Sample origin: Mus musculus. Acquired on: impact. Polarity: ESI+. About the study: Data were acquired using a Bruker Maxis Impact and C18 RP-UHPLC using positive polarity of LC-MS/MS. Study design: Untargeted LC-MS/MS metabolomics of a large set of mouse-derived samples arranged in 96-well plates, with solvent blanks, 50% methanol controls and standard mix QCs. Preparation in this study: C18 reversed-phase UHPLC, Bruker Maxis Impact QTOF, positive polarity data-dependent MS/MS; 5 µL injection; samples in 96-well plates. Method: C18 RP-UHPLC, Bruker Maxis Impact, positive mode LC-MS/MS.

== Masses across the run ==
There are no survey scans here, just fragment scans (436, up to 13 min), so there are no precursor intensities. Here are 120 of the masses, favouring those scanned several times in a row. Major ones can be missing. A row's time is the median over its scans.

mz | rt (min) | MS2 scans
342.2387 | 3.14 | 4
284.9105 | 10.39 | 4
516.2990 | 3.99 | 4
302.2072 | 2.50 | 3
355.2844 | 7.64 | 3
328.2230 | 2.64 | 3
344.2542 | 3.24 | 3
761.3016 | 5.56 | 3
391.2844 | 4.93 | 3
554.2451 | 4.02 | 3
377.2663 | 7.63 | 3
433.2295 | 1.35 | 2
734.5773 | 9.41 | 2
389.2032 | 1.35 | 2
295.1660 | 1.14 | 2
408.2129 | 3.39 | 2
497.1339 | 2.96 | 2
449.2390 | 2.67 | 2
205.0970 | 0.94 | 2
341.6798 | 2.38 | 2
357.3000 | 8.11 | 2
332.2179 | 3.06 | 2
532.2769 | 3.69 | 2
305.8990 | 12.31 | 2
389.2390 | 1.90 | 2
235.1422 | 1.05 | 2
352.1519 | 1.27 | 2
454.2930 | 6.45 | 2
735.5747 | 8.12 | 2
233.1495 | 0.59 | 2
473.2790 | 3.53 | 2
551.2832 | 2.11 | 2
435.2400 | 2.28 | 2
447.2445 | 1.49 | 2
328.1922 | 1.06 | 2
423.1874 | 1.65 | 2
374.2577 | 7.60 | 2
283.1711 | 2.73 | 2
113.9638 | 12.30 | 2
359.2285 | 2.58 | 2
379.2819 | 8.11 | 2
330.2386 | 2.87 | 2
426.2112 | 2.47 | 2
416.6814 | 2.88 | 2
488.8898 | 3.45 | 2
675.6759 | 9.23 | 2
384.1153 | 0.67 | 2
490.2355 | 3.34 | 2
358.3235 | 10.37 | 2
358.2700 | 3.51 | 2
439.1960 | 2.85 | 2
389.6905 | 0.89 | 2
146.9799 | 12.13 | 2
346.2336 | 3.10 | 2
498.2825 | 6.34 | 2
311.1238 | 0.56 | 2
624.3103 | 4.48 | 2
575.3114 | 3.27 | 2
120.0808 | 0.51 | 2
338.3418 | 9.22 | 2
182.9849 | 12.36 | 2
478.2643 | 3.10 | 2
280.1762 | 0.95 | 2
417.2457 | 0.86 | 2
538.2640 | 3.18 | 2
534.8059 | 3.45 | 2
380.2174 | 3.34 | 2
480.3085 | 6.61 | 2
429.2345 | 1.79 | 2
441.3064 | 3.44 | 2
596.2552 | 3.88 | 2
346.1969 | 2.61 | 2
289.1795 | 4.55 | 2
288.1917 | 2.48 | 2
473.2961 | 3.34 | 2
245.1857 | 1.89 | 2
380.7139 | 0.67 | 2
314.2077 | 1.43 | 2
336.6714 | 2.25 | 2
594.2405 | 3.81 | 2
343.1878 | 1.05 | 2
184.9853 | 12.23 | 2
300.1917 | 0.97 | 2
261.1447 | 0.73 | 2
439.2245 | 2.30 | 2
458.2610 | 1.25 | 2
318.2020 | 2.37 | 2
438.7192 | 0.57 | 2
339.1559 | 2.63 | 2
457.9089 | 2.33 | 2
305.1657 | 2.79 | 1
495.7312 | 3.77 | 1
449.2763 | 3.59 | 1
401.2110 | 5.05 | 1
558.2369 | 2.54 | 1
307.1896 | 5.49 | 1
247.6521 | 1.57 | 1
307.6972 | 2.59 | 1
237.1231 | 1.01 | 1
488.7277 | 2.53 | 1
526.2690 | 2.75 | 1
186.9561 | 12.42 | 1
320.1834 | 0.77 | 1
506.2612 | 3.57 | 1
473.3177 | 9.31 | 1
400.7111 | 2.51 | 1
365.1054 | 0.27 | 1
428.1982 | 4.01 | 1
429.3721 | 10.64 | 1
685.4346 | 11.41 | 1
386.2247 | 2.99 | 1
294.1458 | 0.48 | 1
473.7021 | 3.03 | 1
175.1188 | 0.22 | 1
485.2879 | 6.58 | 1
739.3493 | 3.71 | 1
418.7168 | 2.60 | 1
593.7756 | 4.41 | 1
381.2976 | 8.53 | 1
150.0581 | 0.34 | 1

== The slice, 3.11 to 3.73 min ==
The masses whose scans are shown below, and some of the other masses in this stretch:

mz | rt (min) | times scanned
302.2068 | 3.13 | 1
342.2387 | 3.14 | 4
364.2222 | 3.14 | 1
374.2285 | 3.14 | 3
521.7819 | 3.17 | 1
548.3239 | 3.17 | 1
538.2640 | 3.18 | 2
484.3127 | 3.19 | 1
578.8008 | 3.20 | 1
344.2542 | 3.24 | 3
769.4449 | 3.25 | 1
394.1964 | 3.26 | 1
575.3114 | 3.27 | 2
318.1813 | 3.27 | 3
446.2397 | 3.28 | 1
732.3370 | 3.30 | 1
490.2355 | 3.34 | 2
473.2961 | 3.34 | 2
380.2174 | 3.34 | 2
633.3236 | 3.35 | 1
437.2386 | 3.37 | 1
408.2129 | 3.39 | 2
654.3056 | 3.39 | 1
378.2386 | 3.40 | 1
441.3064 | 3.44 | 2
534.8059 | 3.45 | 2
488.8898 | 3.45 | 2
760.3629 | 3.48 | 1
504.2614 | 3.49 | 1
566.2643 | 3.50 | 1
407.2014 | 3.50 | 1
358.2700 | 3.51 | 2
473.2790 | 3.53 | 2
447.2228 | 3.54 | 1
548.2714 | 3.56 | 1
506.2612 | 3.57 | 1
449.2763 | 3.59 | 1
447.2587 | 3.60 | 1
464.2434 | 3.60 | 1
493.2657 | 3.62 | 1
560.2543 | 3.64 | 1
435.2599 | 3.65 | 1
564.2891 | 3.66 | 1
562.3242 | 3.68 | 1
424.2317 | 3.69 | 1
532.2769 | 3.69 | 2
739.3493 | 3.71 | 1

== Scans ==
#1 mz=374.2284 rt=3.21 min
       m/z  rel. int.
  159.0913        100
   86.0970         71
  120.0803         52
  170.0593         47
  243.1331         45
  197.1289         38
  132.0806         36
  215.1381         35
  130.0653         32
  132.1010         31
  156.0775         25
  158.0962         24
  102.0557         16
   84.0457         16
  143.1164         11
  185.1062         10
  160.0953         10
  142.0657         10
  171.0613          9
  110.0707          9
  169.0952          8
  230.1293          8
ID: Likely formula C17H31N3O6 ([M+H]+, ion C17H32N3O6+). Confidence 0.97.
Peak formulas, by exact mass:
  86.0970: C5H12N+
  102.0557: C4H8NO2+
  110.0707: C5H8N3+
  130.0653: C9H8N+
  132.0806: C9H10N+
  132.1010: C6H14NO2+
  142.0657: C10H8N+
  156.0775: C6H10N3O2+
  158.0962: C11H12N+
  159.0913: C10H11N2+
  170.0593: C11H8NO+
  197.1289: C10H17N2O2+
  215.1381: C10H19N2O3+
  243.1331: C11H19N2O4+

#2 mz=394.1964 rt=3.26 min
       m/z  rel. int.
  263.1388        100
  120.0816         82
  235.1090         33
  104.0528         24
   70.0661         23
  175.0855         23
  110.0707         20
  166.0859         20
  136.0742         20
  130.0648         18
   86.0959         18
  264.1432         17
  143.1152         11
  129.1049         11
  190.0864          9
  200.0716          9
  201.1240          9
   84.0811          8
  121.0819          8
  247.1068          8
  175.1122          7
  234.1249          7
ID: Likely formula C19H27N3O6 ([M+H]+, ion C19H28N3O6+). A better scan would help confirm this. Confidence 0.92.
Ranked candidates for C19H27N3O6 [M+H]+:
  0.06 Asp-Phe-Leu, CC(C)CC(NC(=O)C(Cc1ccccc1)NC(=O)C(N)CC(=O)O)C(=O)O
  0.05 Leu-Asp-Phe, CC(C)CC(N)C(=O)NC(CC(=O)O)C(=O)NC(Cc1ccccc1)C(=O)O
  0.05 Asp-Phe-Ile, CCC(C)C(NC(=O)C(Cc1ccccc1)NC(=O)C(N)CC(=O)O)C(=O)O
  0.84 not listed
Peak formulas, by exact mass:
  84.0811: C5H10N+
  86.0959: C5H12N+
  110.0707: C5H8N3+
  130.0648: C9H8N+
  166.0859: C9H12NO2+
  175.1122: C12H15O+
  190.0864: C11H12NO2+
  201.1240: C9H17N2O3+
  247.1068: C13H15N2O3+
  263.1388: C14H19N2O3+

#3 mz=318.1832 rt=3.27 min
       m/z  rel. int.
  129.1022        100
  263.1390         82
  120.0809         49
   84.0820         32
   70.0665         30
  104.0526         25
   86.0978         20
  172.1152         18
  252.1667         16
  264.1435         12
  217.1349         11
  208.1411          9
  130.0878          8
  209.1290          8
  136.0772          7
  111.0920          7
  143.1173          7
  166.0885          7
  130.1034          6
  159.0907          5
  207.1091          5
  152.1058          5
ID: Fragments with one fitting formula: 111.0920 C6H11N2+. No confident formula. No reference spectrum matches.

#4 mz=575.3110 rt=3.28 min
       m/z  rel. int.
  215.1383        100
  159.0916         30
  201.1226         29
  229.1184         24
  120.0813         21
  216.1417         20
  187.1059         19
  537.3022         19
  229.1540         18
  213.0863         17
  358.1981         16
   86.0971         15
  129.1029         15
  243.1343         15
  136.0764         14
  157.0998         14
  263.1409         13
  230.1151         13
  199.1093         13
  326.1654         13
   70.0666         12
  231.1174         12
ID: Fragments with one fitting formula: 159.0916 C10H11N2+, 86.0971 C5H12N+. Often a marker: 159.0916 (tryptophan immonium), 86.0971 (leucine or isoleucine immonium); isomers are possible. No confident formula. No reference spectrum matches.

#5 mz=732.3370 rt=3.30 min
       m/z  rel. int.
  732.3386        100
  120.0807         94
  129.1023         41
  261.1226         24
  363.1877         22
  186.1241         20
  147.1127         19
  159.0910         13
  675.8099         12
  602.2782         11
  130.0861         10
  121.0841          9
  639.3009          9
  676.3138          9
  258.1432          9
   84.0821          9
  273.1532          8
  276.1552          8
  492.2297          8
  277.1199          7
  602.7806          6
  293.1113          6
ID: Fragments with one fitting formula: 159.0910 C10H11N2+, 147.1127 C6H15N2O2+, 130.0861 C6H12NO2+. No confident formula. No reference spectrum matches.

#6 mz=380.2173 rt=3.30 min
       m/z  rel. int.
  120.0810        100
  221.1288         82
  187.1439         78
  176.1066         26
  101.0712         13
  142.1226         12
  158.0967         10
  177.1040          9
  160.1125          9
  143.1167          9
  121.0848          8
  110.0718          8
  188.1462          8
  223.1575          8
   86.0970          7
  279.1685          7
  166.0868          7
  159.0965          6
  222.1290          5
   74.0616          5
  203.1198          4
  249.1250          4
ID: Tentatively Thr-Leu-Phe, CC(C)CC(NC(=O)C(N)C(C)O)C(=O)NC(Cc1ccccc1)C(=O)O or a related isomer (C19H29N3O5, [M+H]+). Confidence 0.52. Likely class: Polypeptides.
Ranked candidates for C19H29N3O5 [M+H]+:
  0.09 Thr-Leu-Phe, CC(C)CC(NC(=O)C(N)C(C)O)C(=O)NC(Cc1ccccc1)C(=O)O
  0.06 Thr-Phe-Leu, CC(C)CC(NC(=O)C(Cc1ccccc1)NC(=O)C(N)C(C)O)C(=O)O
  0.04 Thr-Phe-Ile, CCC(C)C(NC(=O)C(Cc1ccccc1)NC(=O)C(N)C(C)O)C(=O)O
  0.04 Thr-Ile-Phe, CCC(C)C(NC(=O)C(N)C(C)O)C(=O)NC(Cc1ccccc1)C(=O)O
  0.77 not listed
Peak formulas, by exact mass:
  86.0970: C5H12N+
  101.0712: C4H9N2O+
  110.0718: C5H8N3+
  142.1226: C8H16NO+
  158.0967: C11H12N+
  160.1125: C11H14N+
  166.0868: C9H12NO2+
  176.1066: C11H14NO+
  187.1439: C9H19N2O2+
  221.1288: C12H17N2O2+

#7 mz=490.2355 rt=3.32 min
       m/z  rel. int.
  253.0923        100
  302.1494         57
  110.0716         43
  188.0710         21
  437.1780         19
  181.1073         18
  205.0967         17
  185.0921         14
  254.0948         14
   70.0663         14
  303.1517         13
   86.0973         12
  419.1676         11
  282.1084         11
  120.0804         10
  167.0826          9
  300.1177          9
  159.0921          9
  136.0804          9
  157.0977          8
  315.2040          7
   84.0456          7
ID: Fragments with one fitting formula: 159.0921 C10H11N2+. No confident formula. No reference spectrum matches.

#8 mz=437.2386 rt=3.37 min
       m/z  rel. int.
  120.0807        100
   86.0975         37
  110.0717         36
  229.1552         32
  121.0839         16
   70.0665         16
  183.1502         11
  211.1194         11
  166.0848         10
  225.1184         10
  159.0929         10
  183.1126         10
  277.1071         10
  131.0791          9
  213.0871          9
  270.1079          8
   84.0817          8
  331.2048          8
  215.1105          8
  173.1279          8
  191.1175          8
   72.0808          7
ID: Tentative composition C21H33N4O6+. Confidence 0.63.
Peak formulas, by exact mass:
  72.0808: C4H10N+
  84.0817: C5H10N+
  110.0717: C5H8N3+
  166.0848: C7H10N4O+•
  173.1279: C8H17N2O2+
  183.1126: C9H15N2O2+
  191.1175: C11H15N2O+
  211.1194: C9H15N4O2+
  213.0871: C9H13N2O4+
  225.1184: C6H17N4O5+
  229.1552: C11H21N2O3+
  270.1079: C11H16N3O5+
  277.1071: C15H17O5+

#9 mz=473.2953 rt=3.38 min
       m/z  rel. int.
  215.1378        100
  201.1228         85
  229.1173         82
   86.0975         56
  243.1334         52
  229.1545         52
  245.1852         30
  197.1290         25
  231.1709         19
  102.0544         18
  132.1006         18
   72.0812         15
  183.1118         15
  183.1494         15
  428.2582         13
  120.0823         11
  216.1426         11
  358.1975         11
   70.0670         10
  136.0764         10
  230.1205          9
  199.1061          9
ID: Likely formula C22H40N4O7 ([M+H]+, ion C22H41N4O7+). Confidence 0.95.
Peak formulas, by exact mass:
  72.0812: C4H10N+
  102.0544: C4H8NO2+
  136.0764: C8H10NO+
  183.1118: C9H15N2O2+
  183.1494: C10H19N2O+
  197.1290: C10H17N2O2+
  201.1228: C9H17N2O3+
  229.1173: C10H17N2O4+
  229.1545: C11H21N2O3+
  231.1709: C11H23N2O3+
  243.1334: C11H19N2O4+
  245.1852: C12H25N2O3+
  358.1975: C16H28N3O6+

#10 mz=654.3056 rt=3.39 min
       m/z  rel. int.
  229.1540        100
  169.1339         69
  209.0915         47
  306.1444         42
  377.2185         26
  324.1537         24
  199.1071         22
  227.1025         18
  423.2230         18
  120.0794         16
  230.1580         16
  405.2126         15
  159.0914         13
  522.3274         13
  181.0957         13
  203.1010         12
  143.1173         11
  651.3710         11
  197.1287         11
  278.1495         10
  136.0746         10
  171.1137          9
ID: Fragments with one fitting formula: 169.1339 C9H17N2O+, 159.0914 C10H11N2+. No confident formula. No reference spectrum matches.

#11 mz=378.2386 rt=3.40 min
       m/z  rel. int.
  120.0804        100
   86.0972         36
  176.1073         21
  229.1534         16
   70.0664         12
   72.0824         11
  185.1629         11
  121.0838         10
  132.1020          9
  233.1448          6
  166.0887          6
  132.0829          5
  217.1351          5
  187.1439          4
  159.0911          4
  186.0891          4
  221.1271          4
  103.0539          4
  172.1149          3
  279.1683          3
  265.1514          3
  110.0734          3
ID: Tentatively Ile-Phe-Val, CCC(C)C(N)C(=O)NC(Cc1ccccc1)C(=O)NC(C(=O)O)C(C)C or a related isomer (C20H31N3O4, [M+H]+). Confidence 0.51.
Peak formulas, by exact mass:
  86.0972: C5H12N+
  132.1020: C6H14NO2+
  159.0911: C10H11N2+
  176.1073: C11H14NO+
  187.1439: C9H19N2O2+

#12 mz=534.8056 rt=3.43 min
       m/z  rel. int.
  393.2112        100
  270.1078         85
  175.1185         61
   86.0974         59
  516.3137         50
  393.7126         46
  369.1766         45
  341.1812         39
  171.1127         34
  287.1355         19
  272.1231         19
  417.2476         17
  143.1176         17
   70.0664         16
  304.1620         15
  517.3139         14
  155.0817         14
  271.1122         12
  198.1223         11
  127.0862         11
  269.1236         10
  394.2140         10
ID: Fragments with one fitting formula: 171.1127 C8H15N2O2+, 155.0817 C7H11N2O2+, 143.1176 C7H15N2O+. No confident formula. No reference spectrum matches.

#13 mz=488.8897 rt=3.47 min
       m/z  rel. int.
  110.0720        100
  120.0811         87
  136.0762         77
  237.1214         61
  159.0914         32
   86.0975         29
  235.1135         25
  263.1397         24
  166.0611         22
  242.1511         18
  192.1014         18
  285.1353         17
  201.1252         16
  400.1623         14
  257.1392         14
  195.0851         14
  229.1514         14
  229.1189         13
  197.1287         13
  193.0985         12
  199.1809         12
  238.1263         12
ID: Fragments with one fitting formula: 159.0914 C10H11N2+, 136.0762 C8H10NO+. Often a marker: 159.0914 (tryptophan immonium), 136.0762 (tyrosine immonium); isomers are possible. No confident formula. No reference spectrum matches.

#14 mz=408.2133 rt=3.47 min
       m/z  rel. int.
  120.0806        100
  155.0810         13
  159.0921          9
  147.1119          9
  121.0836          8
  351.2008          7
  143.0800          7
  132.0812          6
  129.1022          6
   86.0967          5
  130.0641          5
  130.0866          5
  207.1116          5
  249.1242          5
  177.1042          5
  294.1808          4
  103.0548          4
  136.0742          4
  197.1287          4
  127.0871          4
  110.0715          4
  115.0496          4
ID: Likely formula C20H29N3O6 ([M+H]+, ion C20H30N3O6+). Confidence 0.80.
Ranked candidates for C20H29N3O6 [M+H]+:
  0.04 Phe-Glu-Ile, CCC(C)C(NC(=O)C(CCC(=O)O)NC(=O)C(N)Cc1ccccc1)C(=O)O
  0.03 Phe-Glu-Leu, CC(C)CC(NC(=O)C(CCC(=O)O)NC(=O)C(N)Cc1ccccc1)C(=O)O
  0.03 Phe-Leu-Glu, CC(C)CC(NC(=O)C(N)Cc1ccccc1)C(=O)NC(CCC(=O)O)C(=O)O
  0.90 not listed
Peak formulas, by exact mass:
  86.0967: C5H12N+
  103.0548: C8H7+
  130.0866: C6H12NO2+
  132.0812: C9H10N+
  147.1119: C6H15N2O2+
  155.0810: C7H11N2O2+
  159.0921: C10H11N2+
  197.1287: C10H17N2O2+
  249.1242: C13H17N2O3+
  294.1808: C15H24N3O3+

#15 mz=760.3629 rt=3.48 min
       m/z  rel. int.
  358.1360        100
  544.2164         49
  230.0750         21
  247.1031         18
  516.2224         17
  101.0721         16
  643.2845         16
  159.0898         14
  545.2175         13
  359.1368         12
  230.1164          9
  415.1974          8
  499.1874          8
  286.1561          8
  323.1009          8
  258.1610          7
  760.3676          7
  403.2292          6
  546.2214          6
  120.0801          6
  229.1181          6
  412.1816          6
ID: Likely formula C34H49N9O11 ([M+H]+, ion C34H50N9O11+). Confidence 0.85.
Ranked candidates for C34H49N9O11 [M+H]+:
  0.20 CC(C)C(NC(=O)C(NC(=O)C(Cc1c[nH]c2ccccc12)NC(=O)C(CCC(N)=O)NC(=O)C(CC(=O)O)NC(=O)C(N)CC(N)=O)C(C)C)C(=O)O (in silico)
  0.80 not listed
Peak formulas, by exact mass:
  229.1181: C10H17N2O4+
  247.1031: C8H15N4O5+
  499.1874: C18H27N8O9+
  516.2224: C27H34NO9+
  760.3676: C34H50N9O11+ (precursor)

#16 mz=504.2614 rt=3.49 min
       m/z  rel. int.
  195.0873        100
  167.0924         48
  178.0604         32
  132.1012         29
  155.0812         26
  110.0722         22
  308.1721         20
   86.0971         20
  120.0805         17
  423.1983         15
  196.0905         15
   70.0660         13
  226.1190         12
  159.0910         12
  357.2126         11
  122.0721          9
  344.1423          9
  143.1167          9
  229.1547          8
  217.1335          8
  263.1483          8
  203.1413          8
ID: Fragments with one fitting formula: 167.0924 C7H11N4O+, 159.0910 C10H11N2+, 155.0812 C7H11N2O2+, 86.0971 C5H12N+. Often a marker: 86.0971 (leucine or isoleucine immonium); isomers are possible. No confident formula. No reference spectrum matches.

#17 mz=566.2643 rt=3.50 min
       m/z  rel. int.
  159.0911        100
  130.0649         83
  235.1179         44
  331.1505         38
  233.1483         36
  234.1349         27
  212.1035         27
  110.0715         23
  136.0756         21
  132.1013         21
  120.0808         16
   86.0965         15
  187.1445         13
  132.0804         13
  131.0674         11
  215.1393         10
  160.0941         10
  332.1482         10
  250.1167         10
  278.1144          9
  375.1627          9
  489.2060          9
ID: Fragments with one fitting formula: 159.0911 C10H11N2+, 136.0756 C8H10NO+, 132.0804 C9H10N+, 130.0649 C9H8N+, 110.0715 C5H8N3+, 86.0965 C5H12N+. Often a marker: 159.0911 (tryptophan immonium), 136.0756 (tyrosine immonium), 130.0649 (indole methylene); isomers are possible. No confident formula. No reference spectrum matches.

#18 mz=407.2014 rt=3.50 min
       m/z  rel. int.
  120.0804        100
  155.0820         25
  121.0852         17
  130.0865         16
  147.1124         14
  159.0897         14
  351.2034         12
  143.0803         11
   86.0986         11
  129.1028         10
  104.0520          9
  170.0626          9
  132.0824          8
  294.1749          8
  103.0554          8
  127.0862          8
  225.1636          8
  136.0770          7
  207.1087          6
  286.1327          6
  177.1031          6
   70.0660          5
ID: Fragments with one fitting formula: 147.1124 C6H15N2O2+, 130.0865 C6H12NO2+. No confident formula. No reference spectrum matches.

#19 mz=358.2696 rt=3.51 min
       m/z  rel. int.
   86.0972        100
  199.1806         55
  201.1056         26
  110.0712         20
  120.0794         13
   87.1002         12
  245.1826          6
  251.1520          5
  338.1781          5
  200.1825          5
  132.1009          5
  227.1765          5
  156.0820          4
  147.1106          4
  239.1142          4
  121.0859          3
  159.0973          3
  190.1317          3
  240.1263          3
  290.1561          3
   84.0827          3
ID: Likely formula C18H35N3O4 ([M+H]+, ion C18H36N3O4+). A better scan would help confirm this. Confidence 0.92.
Ranked candidates for C18H35N3O4 [M+H]+:
  0.12 Leu-leu-leu, CC(C)CC(N)C(=O)NC(CC(C)C)C(=O)NC(CC(C)C)C(=O)O
  0.03 Leu-Leu-Ile, CCC(C)C(NC(=O)C(CC(C)C)NC(=O)C(N)CC(C)C)C(=O)O
  0.03 Ile-Ile-Ile, CCC(C)C(N)C(=O)NC(C(=O)NC(C(=O)O)C(C)CC)C(C)CC
  0.82 not listed
Peak formulas, by exact mass:
  86.0972: C5H12N+
  110.0712: C5H8N3+
  132.1009: C6H14NO2+
  199.1806: C11H23N2O+

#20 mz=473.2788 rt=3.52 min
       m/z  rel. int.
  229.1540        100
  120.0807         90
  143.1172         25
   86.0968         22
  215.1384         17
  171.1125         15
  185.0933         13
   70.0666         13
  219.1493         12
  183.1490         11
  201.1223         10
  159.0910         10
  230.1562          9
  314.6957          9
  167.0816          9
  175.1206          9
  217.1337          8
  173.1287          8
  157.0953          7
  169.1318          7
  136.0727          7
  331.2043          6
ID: Likely formula C22H40N4O5S ([M+H]+, ion C22H41N4O5S+). A better scan would help confirm this. Confidence 0.81.
Peak formulas, by exact mass:
  86.0968: C5H12N+
  143.1172: C7H15N2O+
  159.0910: C10H11N2+
  167.0816: C8H11N2O2+
  171.1125: C8H15N2O2+
  173.1287: C8H17N2O2+
  183.1490: C10H19N2O+
  215.1384: C10H19N2O3+
  217.1337: C13H17N2O+
  219.1493: C13H19N2O+
  229.1540: C11H21N2O3+
  331.2043: C16H31N2O3S+

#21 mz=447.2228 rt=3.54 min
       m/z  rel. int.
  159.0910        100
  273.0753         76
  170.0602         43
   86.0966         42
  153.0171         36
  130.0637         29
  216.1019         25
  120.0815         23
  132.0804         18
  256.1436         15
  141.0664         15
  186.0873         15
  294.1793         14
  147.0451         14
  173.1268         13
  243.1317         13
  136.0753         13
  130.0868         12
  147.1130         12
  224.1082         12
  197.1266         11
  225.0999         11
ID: Likely formula C22H30N4O6 ([M+H]+, ion C22H31N4O6+). Confidence 0.90.
Ranked candidates for C22H30N4O6 [M+H]+:
  0.06 CCC(C)C(NC(=O)C(N)Cc1c[nH]c2ccccc12)C(=O)NC(CCC(=O)O)C(=O)O
  0.05 CC(C)CC(NC(=O)C(N)Cc1c[nH]c2ccccc12)C(=O)NC(CCC(=O)O)C(=O)O
  0.89 not listed
Peak formulas, by exact mass:
  86.0966: C5H12N+
  130.0868: C6H12NO2+
  132.0804: C9H10N+
  136.0753: C8H10NO+
  141.0664: C6H9N2O2+
  147.1130: C6H15N2O2+
  153.0171: C5H3N3O3+•
  159.0910: C10H11N2+
  170.0602: C11H8NO+
  186.0873: C7H12N3O3+
  216.1019: C13H14NO2+
  225.0999: C11H15NO4+•
  256.1436: C15H18N3O+
  273.0753: C15H13O5+

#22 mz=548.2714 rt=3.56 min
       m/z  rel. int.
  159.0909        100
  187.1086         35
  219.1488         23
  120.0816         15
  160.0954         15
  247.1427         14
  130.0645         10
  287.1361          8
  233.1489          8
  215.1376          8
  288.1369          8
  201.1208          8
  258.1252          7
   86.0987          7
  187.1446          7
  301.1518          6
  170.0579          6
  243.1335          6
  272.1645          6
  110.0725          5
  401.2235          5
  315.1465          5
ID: Likely formula C26H37N5O8 ([M+H]+, ion C26H38N5O8+). Confidence 0.87. Likely class: Polypeptides.
Peak formulas, by exact mass:
  130.0645: C9H8N+
  159.0909: C10H11N2+
  187.1086: C8H15N2O3+
  187.1446: C9H19N2O2+
  219.1488: C13H19N2O+
  233.1489: C10H21N2O4+
  243.1335: C11H19N2O4+
  247.1427: C12H17N5O+•
  272.1645: C17H22NO2+

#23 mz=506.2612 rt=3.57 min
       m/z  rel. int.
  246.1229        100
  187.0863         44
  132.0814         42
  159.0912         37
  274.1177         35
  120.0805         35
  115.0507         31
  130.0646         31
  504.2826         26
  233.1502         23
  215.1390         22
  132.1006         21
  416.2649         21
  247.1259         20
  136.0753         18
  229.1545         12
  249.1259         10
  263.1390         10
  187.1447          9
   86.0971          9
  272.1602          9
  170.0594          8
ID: Tentative composition C24H36N5O7+. Confidence 0.79.
Peak formulas, by exact mass:
  86.0971: C5H12N+
  115.0507: C4H7N2O2+
  130.0646: C9H8N+
  132.0814: C9H10N+
  136.0753: C8H10NO+
  159.0912: C10H11N2+
  170.0594: C11H8NO+
  187.0863: C11H11N2O+
  187.1447: C9H19N2O2+
  215.1390: C10H19N2O3+
  229.1545: C11H21N2O3+
  233.1502: C10H21N2O4+
  246.1229: C13H16N3O2+
  249.1259: C16H15N3+•
  263.1390: C14H19N2O3+
  272.1602: C12H22N3O4+
  274.1177: C14H16N3O3+
  416.2649: C22H34N5O3+

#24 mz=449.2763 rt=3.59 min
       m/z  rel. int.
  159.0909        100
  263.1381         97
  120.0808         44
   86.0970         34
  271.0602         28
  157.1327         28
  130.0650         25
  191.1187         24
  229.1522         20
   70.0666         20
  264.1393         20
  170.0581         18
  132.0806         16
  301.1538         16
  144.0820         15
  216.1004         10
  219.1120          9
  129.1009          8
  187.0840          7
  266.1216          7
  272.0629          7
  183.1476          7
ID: Likely formula C23H36N4O5 ([M+H]+, ion C23H37N4O5+). Confidence 0.84. Likely class: Polypeptides. A better scan would help confirm this.
Peak formulas, by exact mass:
  86.0970: C5H12N+
  130.0650: C9H8N+
  132.0806: C9H10N+
  157.1327: C8H17N2O+
  159.0909: C10H11N2+
  191.1187: C11H15N2O+
  219.1120: C12H15N2O2+
  263.1381: C14H19N2O3+
  301.1538: C17H21N2O3+

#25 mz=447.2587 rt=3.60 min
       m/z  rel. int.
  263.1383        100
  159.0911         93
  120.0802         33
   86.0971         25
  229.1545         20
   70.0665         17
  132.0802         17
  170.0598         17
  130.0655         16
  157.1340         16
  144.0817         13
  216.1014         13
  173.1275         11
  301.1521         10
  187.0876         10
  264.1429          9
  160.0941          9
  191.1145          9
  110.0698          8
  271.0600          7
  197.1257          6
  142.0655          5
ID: Tentative composition C23H35N4O5+. Confidence 0.71.
Peak formulas, by exact mass:
  86.0971: C5H12N+
  130.0655: C9H8N+
  132.0802: C9H10N+
  142.0655: C10H8N+
  157.1340: C8H17N2O+
  159.0911: C10H11N2+
  170.0598: C11H8NO+
  173.1275: C8H17N2O2+
  191.1145: C6H15N4O3+
  216.1014: C13H14NO2+
  229.1545: C11H21N2O3+
  263.1383: C14H19N2O3+

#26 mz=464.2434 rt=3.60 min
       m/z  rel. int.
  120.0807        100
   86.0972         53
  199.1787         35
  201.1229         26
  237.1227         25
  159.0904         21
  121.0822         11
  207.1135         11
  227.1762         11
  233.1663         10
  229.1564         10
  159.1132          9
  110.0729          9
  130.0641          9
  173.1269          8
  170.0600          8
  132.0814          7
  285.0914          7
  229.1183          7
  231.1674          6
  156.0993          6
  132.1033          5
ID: Fragments with one fitting formula: 159.1132 C7H15N2O2+, 132.0814 C9H10N+. No confident formula. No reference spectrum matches.

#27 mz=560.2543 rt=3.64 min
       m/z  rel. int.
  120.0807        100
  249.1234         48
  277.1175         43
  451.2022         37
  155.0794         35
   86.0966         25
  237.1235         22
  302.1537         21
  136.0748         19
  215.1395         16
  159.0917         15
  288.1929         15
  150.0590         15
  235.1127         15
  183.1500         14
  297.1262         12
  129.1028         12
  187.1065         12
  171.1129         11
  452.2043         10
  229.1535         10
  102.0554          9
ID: Tentative composition C25H39N5NaO6S+. This ion alone may not settle the call. Confidence 0.61.
Peak formulas, by exact mass:
  86.0966: C5H12N+
  102.0554: C4H8NO2+
  136.0748: C8H10NO+
  150.0590: C5H12NO2S+
  155.0794: C5H12N2NaO2+
  159.0917: C10H11N2+
  171.1129: C8H15N2O2+
  183.1500: C10H19N2O+
  215.1395: C10H19N2O3+
  235.1127: C12H20NaOS+
  237.1235: C12H17N2O3+
  249.1234: C13H17N2O3+
  277.1175: C14H17N2O4+

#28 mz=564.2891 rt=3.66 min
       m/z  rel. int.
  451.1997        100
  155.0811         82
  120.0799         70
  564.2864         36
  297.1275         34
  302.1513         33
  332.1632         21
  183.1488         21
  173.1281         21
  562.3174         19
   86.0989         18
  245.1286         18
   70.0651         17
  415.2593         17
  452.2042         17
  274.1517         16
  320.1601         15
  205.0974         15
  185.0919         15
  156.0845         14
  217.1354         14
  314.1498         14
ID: Fragments with one fitting formula: 70.0651 C4H8N+. Often a marker: 70.0651 (proline immonium); isomers are possible. No confident formula. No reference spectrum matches.

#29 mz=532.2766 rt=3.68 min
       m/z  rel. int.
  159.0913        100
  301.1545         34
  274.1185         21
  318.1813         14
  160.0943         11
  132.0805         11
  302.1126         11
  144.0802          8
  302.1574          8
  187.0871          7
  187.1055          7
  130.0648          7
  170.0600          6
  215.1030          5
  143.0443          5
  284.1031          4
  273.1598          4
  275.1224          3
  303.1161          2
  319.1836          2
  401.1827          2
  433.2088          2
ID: Likely formula C26H37N5O7 ([M+H]+, ion C26H38N5O7+). Confidence 0.91. Likely class: Polypeptides.
Ranked candidates for C26H37N5O7 [M+H]+:
  0.08 CCC(C)C(NC(=O)C(Cc1c[nH]c2ccccc12)NC(=O)C(CC(=O)O)NC(=O)C(N)C(C)C)C(=O)O (in silico)
  0.04 CC(C)CC(NC(=O)C(Cc1c[nH]c2ccccc12)NC(=O)C(CC(=O)O)NC(=O)C(N)C(C)C)C(=O)O (in silico)
  0.88 not listed
Peak formulas, by exact mass:
  130.0648: C9H8N+
  132.0805: C9H10N+
  143.0443: C5H7N2O3+
  144.0802: C10H10N+
  159.0913: C10H11N2+
  170.0600: C11H8NO+
  187.0871: C11H11N2O+
  215.1030: C9H15N2O4+
  274.1185: C14H16N3O3+
  284.1031: C15H14N3O3+
  301.1545: C17H21N2O3+
  302.1126: C15H16N3O4+
  318.1813: C17H24N3O3+

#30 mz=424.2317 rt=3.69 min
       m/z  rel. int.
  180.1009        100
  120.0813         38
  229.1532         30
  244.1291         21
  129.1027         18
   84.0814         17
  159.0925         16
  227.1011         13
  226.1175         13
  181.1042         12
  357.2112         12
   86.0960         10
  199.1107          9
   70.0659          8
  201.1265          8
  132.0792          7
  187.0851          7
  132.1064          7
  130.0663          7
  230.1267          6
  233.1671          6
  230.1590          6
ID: Fragments with one fitting formula: 86.0960 C5H12N+, 84.0814 C5H10N+. Often a marker: 84.0814 (lysine or pipecolate immonium); isomers are possible. No confident formula. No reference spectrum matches.

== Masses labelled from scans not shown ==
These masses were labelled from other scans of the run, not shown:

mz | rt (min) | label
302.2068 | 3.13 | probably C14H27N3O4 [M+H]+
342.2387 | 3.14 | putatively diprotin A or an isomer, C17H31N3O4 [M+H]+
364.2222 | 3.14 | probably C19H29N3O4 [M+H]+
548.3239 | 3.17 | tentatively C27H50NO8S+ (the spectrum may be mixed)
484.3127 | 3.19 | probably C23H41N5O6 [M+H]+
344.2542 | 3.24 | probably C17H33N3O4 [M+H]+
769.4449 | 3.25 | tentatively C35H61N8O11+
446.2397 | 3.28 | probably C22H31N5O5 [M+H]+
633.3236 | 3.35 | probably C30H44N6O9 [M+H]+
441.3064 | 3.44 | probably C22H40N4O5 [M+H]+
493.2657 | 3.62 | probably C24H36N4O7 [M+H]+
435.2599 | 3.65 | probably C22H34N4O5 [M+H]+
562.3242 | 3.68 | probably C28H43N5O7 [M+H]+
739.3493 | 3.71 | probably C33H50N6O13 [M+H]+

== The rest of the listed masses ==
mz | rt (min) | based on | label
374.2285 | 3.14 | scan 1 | probably C17H31N3O6 [M+H]+
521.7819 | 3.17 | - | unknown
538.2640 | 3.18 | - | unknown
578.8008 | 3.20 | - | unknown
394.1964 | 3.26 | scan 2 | probably C19H27N3O6 [M+H]+
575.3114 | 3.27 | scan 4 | unknown
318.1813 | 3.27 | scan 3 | unknown
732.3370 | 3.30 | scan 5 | unknown
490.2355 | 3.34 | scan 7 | unknown
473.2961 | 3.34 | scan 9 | probably C22H40N4O7 [M+H]+
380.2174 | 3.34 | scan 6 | tentatively Thr-Leu-Phe or an isomer, C19H29N3O5 [M+H]+
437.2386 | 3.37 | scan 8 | tentatively C21H33N4O6+
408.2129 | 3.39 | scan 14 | probably C20H29N3O6 [M+H]+
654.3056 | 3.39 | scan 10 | unknown
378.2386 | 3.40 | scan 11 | tentatively Ile-Phe-Val or an isomer, C20H31N3O4 [M+H]+
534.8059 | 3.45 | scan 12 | unknown
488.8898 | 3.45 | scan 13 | unknown
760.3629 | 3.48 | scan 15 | probably C34H49N9O11 [M+H]+
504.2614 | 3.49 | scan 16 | unknown
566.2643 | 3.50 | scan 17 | unknown
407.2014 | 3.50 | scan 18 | unknown
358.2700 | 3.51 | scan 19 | probably C18H35N3O4 [M+H]+
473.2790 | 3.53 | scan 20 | probably C22H40N4O5S [M+H]+
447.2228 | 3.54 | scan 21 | probably C22H30N4O6 [M+H]+
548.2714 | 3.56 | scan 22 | probably C26H37N5O8 [M+H]+
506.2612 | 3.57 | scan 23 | tentatively C24H36N5O7+
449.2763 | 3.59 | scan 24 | probably C23H36N4O5 [M+H]+
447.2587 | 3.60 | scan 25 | tentatively C23H35N4O5+
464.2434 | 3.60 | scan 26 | unknown
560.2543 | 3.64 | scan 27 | tentatively C25H39N5NaO6S+
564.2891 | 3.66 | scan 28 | unknown
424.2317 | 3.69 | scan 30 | unknown
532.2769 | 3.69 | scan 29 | probably C26H37N5O7 [M+H]+